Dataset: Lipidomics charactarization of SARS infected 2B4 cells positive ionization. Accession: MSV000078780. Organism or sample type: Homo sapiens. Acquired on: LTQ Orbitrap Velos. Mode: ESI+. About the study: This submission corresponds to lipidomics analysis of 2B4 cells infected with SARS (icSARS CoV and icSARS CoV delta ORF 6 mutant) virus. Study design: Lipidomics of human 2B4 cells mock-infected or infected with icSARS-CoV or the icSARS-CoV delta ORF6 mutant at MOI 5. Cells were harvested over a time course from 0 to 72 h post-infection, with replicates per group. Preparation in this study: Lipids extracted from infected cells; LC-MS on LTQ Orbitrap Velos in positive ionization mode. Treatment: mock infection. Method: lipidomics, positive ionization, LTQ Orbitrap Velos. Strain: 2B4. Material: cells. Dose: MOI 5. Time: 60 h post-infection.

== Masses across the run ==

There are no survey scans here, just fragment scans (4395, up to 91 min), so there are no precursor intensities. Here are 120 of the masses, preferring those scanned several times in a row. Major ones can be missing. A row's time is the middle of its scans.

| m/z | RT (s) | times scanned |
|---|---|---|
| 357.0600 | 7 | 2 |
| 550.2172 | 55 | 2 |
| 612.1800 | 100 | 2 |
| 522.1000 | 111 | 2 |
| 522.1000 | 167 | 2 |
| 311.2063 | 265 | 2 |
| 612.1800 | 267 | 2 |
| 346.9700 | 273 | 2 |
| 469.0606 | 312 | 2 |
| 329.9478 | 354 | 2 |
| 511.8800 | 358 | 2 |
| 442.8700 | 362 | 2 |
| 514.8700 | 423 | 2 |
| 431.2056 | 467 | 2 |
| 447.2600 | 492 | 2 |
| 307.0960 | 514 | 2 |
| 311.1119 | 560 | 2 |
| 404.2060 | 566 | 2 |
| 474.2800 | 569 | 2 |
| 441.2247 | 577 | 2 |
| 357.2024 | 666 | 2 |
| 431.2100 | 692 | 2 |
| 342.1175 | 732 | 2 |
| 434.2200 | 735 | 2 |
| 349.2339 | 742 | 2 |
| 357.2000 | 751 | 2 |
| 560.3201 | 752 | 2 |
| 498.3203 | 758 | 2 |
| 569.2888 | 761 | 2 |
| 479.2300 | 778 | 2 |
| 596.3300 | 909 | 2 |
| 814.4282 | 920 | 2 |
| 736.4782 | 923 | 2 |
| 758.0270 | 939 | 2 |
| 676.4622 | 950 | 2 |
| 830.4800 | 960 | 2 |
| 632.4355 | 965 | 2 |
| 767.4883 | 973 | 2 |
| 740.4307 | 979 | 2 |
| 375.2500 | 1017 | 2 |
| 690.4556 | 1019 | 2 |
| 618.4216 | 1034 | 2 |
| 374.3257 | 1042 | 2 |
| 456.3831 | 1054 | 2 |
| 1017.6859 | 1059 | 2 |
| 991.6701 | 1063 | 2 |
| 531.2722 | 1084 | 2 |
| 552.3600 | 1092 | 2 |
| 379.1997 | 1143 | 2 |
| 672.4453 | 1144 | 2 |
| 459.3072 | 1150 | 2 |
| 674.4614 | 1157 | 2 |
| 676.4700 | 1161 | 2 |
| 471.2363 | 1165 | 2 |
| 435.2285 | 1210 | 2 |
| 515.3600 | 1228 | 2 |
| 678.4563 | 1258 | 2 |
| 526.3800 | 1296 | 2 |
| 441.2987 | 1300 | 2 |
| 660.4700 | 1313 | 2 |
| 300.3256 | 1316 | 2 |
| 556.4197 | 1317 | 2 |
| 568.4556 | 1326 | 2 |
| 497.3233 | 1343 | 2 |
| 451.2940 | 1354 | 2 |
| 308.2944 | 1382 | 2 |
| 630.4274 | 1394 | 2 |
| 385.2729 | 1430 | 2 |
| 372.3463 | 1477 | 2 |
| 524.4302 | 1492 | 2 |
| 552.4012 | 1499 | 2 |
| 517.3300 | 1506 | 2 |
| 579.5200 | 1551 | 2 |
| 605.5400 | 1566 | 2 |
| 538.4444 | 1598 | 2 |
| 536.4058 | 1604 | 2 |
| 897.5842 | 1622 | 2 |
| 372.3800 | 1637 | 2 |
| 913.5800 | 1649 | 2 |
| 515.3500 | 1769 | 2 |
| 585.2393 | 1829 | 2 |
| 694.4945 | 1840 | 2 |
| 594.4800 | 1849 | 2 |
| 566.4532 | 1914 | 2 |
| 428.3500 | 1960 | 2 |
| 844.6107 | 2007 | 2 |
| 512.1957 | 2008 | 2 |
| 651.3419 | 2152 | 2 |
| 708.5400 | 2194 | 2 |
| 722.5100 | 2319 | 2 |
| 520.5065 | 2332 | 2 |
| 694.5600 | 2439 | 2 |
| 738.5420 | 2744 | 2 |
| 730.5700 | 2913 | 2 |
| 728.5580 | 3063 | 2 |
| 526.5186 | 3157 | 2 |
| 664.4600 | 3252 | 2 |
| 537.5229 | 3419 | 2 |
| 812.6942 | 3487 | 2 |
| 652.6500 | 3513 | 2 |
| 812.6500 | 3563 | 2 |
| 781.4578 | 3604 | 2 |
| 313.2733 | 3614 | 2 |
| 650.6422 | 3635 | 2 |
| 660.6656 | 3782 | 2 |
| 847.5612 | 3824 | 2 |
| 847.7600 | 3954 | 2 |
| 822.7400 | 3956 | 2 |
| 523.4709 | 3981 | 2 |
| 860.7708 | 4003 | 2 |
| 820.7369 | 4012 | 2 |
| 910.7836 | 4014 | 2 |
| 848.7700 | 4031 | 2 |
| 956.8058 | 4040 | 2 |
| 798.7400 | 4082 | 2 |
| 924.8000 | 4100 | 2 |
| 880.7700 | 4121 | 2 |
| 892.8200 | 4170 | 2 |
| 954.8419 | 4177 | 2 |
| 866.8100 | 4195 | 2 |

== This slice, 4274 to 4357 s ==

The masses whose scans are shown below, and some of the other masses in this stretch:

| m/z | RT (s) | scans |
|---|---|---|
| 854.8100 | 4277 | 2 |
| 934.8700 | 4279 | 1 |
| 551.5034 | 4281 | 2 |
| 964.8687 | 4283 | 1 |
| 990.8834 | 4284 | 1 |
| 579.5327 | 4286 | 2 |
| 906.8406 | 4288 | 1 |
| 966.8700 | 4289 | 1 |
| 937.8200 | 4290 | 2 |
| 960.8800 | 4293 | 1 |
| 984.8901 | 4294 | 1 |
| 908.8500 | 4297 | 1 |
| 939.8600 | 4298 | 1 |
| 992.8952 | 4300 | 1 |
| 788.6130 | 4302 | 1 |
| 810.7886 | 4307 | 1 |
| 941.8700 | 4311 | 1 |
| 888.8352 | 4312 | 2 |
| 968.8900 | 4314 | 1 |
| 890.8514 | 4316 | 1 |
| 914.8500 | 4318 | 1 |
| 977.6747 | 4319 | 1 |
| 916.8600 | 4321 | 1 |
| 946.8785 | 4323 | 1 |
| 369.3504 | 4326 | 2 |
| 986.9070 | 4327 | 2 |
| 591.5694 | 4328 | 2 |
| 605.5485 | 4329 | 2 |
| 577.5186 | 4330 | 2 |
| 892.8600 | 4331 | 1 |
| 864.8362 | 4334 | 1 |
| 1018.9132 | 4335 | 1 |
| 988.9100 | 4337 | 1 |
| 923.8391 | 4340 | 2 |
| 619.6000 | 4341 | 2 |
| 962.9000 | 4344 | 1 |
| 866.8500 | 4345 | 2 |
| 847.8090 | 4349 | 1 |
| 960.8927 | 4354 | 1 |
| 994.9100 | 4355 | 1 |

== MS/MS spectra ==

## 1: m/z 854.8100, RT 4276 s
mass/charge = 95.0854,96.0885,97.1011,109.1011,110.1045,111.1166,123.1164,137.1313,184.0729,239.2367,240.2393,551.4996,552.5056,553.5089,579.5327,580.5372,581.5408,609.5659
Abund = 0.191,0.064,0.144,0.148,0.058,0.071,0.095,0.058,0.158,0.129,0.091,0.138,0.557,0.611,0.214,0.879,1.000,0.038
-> Fragments with one fitting formula: 123.1164 C9H15+, 111.1166 C8H15+, 109.1011 C8H13+, 97.1011 C7H13+, 95.0854 C7H11+.

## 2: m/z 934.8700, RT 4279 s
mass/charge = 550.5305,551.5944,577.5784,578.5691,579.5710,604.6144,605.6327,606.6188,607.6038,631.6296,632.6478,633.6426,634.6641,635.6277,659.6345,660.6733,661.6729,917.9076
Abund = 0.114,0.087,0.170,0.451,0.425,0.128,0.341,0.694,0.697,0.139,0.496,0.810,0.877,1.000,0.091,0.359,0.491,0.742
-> Best ion formula, uncertain: C59H114NO6+. What was isolated is the M+2 isotope of that ion. (p = 0.57)

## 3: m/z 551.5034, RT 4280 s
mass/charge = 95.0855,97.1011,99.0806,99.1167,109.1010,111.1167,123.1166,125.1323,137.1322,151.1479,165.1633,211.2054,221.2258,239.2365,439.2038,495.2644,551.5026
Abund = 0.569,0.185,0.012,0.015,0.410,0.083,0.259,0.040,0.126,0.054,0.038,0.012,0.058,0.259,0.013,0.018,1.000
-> The ion is C35H67O4+. (p = 1.00). Likely class: Glycerolipids.
Assigned peaks:
  95.0855 C7H11+
  97.1011 C7H13+
  109.1010 C8H13+
  111.1167 C8H15+
  123.1166 C9H15+
  125.1323 C9H17+
  137.1322 C10H17+
  151.1479 C11H19+
  165.1633 C12H21+
  221.2258 C16H29+
  239.2365 C16H31O+
  551.5026 C35H67O4+ (precursor)

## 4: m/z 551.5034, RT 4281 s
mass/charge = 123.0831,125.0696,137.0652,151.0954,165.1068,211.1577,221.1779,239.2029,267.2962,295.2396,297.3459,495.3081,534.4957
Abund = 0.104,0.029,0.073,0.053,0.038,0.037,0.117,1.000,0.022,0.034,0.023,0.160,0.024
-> The ion is C35H67O4+. This scan alone may not settle the call.

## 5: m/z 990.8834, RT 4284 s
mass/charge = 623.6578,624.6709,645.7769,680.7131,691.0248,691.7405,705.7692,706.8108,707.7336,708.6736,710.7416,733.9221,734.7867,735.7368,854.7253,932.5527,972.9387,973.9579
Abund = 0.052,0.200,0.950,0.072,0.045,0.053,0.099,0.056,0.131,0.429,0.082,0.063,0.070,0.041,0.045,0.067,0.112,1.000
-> Best ion formula, uncertain: C65H116NO5+. Another ion of the same compound would help confirm this.

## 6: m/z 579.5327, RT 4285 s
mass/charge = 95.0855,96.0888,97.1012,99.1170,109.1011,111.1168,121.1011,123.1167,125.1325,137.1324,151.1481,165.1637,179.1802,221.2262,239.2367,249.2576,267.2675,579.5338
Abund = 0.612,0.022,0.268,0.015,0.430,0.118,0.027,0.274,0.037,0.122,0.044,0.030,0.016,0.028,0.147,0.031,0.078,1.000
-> Best ion formula, uncertain: C37H71O4+.
Assigned peaks:
  95.0855 C7H11+
  97.1012 C7H13+
  109.1011 C8H13+
  111.1168 C8H15+
  121.1011 C9H13+
  123.1167 C9H15+
  125.1325 C9H17+
  137.1324 C10H17+
  151.1481 C11H19+
  165.1637 C12H21+
  221.2262 C16H29+
  239.2367 C16H31O+
  249.2576 C18H33+
  267.2675 C18H35O+
  579.5338 C37H71O4+ (precursor)

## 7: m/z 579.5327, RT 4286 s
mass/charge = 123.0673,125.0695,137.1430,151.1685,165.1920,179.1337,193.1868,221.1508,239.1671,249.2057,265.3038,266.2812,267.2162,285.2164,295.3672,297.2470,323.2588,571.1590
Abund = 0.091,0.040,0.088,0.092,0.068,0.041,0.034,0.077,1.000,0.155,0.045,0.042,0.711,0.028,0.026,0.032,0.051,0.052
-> The ion is C37H71O4+. This scan alone may not settle the call.

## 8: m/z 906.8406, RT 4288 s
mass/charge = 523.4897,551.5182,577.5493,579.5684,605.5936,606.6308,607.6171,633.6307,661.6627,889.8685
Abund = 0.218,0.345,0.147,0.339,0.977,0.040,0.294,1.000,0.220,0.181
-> Best ion formula, uncertain: C57H112NO6+. This scan alone may not settle the call.

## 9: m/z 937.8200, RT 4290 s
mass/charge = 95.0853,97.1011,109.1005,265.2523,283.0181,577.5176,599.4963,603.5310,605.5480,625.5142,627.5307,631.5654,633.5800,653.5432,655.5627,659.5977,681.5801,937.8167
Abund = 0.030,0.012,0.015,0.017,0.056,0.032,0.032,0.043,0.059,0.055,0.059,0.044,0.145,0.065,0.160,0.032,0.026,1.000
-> Ion C59H110NaO6+, likely [M+Na]+ of C59H110O6; structure open. (p = 0.87). Likely class: Glycerolipids.
Assigned peaks:
  95.0853 C7H11+
  97.1011 C7H13+
  109.1005 C8H13+
  265.2523 C18H33O+
  625.5142 C39H70NaO4+
  681.5801 C43H78NaO4+
  937.8167 C59H110NaO6+ (precursor)

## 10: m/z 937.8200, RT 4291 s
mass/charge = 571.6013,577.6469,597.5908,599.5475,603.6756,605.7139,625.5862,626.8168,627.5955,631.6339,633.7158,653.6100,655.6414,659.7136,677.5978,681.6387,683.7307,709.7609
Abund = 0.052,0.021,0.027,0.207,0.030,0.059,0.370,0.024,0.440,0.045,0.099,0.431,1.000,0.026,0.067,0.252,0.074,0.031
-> Ion C59H110NaO6+, likely [M+Na]+ of C59H110O6; structure open. (p = 0.83). Likely class: Glycerolipids. This scan alone may not settle the call.
Assigned peaks:
  625.5862 C41H78NaO2+
  631.6339 C41H84NaO2+
  653.6100 C41H81O5+
  655.6414 C45H83O2+
  681.6387 C43H85O5+

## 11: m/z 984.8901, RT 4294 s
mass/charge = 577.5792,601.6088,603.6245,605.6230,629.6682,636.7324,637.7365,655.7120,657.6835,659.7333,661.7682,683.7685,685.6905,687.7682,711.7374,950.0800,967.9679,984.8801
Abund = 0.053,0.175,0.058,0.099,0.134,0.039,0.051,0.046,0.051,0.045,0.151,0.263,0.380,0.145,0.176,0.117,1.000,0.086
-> Best ion formula, uncertain: C63H118NO6+.

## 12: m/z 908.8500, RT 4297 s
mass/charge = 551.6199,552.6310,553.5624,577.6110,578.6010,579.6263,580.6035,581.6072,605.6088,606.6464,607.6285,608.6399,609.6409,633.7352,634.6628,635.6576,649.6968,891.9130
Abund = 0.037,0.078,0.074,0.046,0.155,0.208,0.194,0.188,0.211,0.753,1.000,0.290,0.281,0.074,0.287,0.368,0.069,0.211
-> Best ion formula, uncertain: C57H112NO6+. What was isolated is the M+2 isotope of that ion. (p = 0.54)

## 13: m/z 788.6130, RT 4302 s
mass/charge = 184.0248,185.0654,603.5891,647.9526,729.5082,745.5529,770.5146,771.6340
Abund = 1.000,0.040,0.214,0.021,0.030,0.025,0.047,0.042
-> Likely the lipid PC 36:1 (C44H86NO8P, [M+H]+). (p = 0.71).
Assigned peaks:
  184.0248 C7H6NO5+

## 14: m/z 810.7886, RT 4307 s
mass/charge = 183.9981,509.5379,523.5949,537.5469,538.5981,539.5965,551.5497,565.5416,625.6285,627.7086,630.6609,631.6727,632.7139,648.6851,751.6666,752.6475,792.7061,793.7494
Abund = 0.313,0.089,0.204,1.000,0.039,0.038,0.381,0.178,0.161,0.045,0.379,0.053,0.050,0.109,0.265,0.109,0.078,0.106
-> Best ion formula, uncertain: C51H104NO5+.

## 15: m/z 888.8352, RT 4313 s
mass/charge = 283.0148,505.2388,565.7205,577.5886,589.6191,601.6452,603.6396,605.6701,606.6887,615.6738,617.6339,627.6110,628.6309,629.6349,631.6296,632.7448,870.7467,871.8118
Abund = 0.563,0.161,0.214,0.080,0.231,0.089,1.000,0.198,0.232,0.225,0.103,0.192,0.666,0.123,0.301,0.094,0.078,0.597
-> Best ion formula, uncertain: C57H110NO5+. This scan alone may not settle the call.

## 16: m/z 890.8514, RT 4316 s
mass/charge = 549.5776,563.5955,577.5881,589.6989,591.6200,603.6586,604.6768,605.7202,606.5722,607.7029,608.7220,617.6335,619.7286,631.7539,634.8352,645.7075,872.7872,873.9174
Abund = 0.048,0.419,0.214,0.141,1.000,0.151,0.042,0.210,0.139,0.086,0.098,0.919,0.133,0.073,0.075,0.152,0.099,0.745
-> Best ion formula, uncertain: C57H112NO5+. This scan alone may not settle the call.

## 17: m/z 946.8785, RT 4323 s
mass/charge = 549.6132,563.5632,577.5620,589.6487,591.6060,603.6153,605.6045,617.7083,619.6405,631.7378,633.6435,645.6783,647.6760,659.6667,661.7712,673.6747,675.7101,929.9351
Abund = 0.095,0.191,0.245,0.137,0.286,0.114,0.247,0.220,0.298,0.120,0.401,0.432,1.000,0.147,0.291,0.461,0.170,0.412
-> Best ion formula, uncertain: C60H116NO6+.

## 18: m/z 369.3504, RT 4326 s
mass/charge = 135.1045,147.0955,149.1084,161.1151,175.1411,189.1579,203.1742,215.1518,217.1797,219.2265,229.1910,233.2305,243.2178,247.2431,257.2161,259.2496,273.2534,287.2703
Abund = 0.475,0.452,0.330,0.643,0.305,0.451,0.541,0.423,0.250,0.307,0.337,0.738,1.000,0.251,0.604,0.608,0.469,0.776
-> The ion is C27H45+. This scan alone may not settle the call. Some main peaks are unassigned, so the spectrum may be mixed.

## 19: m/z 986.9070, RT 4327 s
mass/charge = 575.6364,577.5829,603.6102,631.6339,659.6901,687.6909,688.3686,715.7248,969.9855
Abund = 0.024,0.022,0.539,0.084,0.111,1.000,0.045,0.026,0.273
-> Best ion formula, uncertain: C63H120NO6+. (p = 0.74)

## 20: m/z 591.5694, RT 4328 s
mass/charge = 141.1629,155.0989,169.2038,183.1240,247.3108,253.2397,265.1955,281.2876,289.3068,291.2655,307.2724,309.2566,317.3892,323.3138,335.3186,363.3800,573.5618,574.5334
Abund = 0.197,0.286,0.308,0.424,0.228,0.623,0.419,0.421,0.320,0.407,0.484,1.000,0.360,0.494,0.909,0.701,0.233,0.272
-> Best ion formula, uncertain: C39H75O3+. Some main peaks are unassigned, so the spectrum may be mixed.

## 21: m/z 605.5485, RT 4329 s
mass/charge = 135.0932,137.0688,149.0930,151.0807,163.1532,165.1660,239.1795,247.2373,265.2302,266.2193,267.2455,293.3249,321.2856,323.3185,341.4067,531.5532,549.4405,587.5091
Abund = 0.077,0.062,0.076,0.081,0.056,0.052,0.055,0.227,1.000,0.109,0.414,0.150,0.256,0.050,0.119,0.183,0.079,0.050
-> Best ion formula, uncertain: C39H73O4+. Some main peaks are unassigned, so the spectrum may be mixed.

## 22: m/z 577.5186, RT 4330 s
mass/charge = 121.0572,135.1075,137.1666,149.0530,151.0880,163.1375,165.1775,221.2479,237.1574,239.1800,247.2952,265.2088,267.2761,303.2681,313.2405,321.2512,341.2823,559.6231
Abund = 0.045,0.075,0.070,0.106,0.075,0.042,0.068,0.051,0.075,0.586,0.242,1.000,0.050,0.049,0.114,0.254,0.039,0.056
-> The ion is C37H69O4+. This scan alone may not settle the call.

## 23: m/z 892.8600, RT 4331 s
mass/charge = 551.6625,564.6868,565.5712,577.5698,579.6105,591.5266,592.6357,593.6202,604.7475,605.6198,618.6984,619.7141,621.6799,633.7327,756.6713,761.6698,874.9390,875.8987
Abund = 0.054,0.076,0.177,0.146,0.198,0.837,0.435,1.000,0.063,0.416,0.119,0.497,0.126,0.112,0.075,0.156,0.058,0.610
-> Best ion formula, uncertain: C57H112NO5+. What was isolated is the M+2 isotope of that ion. (p = 0.52)

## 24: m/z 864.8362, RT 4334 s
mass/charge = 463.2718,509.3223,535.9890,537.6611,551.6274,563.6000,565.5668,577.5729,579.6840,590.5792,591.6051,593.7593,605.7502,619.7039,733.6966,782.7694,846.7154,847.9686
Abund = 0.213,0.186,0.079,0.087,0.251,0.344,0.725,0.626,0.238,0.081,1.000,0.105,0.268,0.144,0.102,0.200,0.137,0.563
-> Best ion formula, uncertain: C55H110NO5+.

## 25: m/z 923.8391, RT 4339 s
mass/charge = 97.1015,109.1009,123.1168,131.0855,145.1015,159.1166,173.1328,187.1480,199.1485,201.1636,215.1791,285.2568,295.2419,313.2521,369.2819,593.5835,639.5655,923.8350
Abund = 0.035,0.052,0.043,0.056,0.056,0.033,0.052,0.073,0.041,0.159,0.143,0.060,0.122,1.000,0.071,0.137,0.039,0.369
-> Best ion formula, uncertain: C61H111O5+.
Assigned peaks:
  109.1009 C8H13+
  123.1168 C9H15+
  131.0855 C10H11+
  145.1015 C11H13+
  173.1328 C13H17+
  187.1480 C14H19+
  199.1485 C15H19+
  201.1636 C15H21+
  215.1791 C16H23+
  285.2568 C21H33+
  295.2419 C22H31+
  313.2521 C22H33O+
  593.5835 C39H77O3+
  923.8350 C61H111O5+ (precursor)

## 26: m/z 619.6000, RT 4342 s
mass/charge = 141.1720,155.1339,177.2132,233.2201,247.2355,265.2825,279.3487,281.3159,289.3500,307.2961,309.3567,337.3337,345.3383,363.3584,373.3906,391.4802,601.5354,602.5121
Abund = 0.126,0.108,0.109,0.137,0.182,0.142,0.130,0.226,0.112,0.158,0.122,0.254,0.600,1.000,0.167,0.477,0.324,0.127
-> No confident match or formula.

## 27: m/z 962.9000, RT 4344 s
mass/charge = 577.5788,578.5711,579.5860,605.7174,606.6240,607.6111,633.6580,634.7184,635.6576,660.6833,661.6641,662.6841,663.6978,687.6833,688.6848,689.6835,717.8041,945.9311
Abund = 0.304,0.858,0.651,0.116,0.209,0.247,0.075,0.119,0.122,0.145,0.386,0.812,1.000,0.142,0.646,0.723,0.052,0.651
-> Best ion formula, uncertain: C61H118NO6+. What was isolated is the M+2 isotope of that ion.

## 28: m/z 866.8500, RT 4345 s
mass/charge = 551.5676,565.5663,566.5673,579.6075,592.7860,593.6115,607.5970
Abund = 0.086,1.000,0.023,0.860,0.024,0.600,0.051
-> Best ion formula, uncertain: C55H112NO5+. (p = 0.75).
Assigned peaks:
  579.6075 C39H79O2+

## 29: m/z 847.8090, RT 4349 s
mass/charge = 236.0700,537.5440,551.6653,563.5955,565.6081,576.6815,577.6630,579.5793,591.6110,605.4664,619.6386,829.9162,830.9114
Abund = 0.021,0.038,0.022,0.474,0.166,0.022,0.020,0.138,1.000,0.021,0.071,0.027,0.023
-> Best ion formula, uncertain: C55H107O5+. This scan alone may not settle the call.

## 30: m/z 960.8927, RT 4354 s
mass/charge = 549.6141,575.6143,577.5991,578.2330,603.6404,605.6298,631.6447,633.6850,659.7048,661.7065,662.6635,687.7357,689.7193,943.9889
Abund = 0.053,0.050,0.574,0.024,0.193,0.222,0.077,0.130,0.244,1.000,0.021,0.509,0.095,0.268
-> Best ion formula, uncertain: C61H118NO6+. (p = 0.88). Likely class: Glycerolipids.
Assigned peaks:
  575.6143 C40H79O+
  603.6404 C42H83O+
  659.7048 C46H91O+
  687.7357 C48H95O+
  689.7193 C47H93O2+

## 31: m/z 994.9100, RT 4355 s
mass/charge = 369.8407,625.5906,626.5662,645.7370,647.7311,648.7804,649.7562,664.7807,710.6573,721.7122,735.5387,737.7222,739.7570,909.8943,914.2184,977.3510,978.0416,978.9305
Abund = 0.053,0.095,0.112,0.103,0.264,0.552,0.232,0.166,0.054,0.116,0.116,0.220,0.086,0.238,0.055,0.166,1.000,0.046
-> Best ion formula, uncertain: C65H120NO5+. Another ion of the same compound would help confirm this.

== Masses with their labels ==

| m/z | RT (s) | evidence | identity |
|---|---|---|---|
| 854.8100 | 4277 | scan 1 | unlabelled |
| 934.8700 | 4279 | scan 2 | perhaps an isotope peak of C59H114NO6+ |
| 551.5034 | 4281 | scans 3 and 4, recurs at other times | C35H67O4+ (perhaps background, or a peak's tail) |
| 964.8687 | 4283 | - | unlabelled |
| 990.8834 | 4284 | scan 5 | tentatively C65H116NO5+ |
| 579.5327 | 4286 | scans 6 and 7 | tentatively C37H71O4+ |
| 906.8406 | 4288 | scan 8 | tentatively C57H112NO6+ |
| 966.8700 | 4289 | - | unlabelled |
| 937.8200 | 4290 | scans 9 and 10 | probably C59H110O6 [M+Na]+ |
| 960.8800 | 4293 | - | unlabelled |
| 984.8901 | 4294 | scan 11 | tentatively C63H118NO6+ |
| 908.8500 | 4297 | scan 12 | perhaps an isotope peak of C57H112NO6+ |
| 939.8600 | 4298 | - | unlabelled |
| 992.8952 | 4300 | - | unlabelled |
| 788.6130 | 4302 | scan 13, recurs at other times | likely PC 36:1, C44H86NO8P [M+H]+ (perhaps background, or a peak's tail) |
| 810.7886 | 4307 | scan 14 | tentatively C51H104NO5+ |
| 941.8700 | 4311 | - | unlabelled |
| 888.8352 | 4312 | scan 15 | tentatively C57H110NO5+ |
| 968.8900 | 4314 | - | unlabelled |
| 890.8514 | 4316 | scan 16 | tentatively C57H112NO5+ |
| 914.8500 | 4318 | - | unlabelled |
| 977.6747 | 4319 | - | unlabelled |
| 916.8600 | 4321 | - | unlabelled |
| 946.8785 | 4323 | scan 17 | tentatively C60H116NO6+ |
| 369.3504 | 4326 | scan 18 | probably C27H45+ (the spectrum may be mixed) |
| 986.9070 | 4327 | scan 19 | tentatively C63H120NO6+ |
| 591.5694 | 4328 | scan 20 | tentatively C39H75O3+ (the spectrum may be mixed) |
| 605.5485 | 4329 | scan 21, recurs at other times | tentatively C39H73O4+ (the spectrum may be mixed) (perhaps background, or a peak's tail) |
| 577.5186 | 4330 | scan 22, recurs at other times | probably C37H69O4+ (perhaps background, or a peak's tail) |
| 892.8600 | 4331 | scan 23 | perhaps an isotope peak of C57H112NO5+ |
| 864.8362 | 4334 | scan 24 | tentatively C55H110NO5+ |
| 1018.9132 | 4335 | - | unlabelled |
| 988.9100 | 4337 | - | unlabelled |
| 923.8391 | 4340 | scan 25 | tentatively C61H111O5+ |
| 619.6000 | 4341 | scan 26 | unlabelled |
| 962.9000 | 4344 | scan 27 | perhaps an isotope peak of C61H118NO6+ |
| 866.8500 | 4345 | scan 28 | tentatively C55H112NO5+ |
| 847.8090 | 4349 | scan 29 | tentatively C55H107O5+ |
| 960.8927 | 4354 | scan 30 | tentatively C61H118NO6+ |
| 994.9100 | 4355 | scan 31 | tentatively C65H120NO5+ |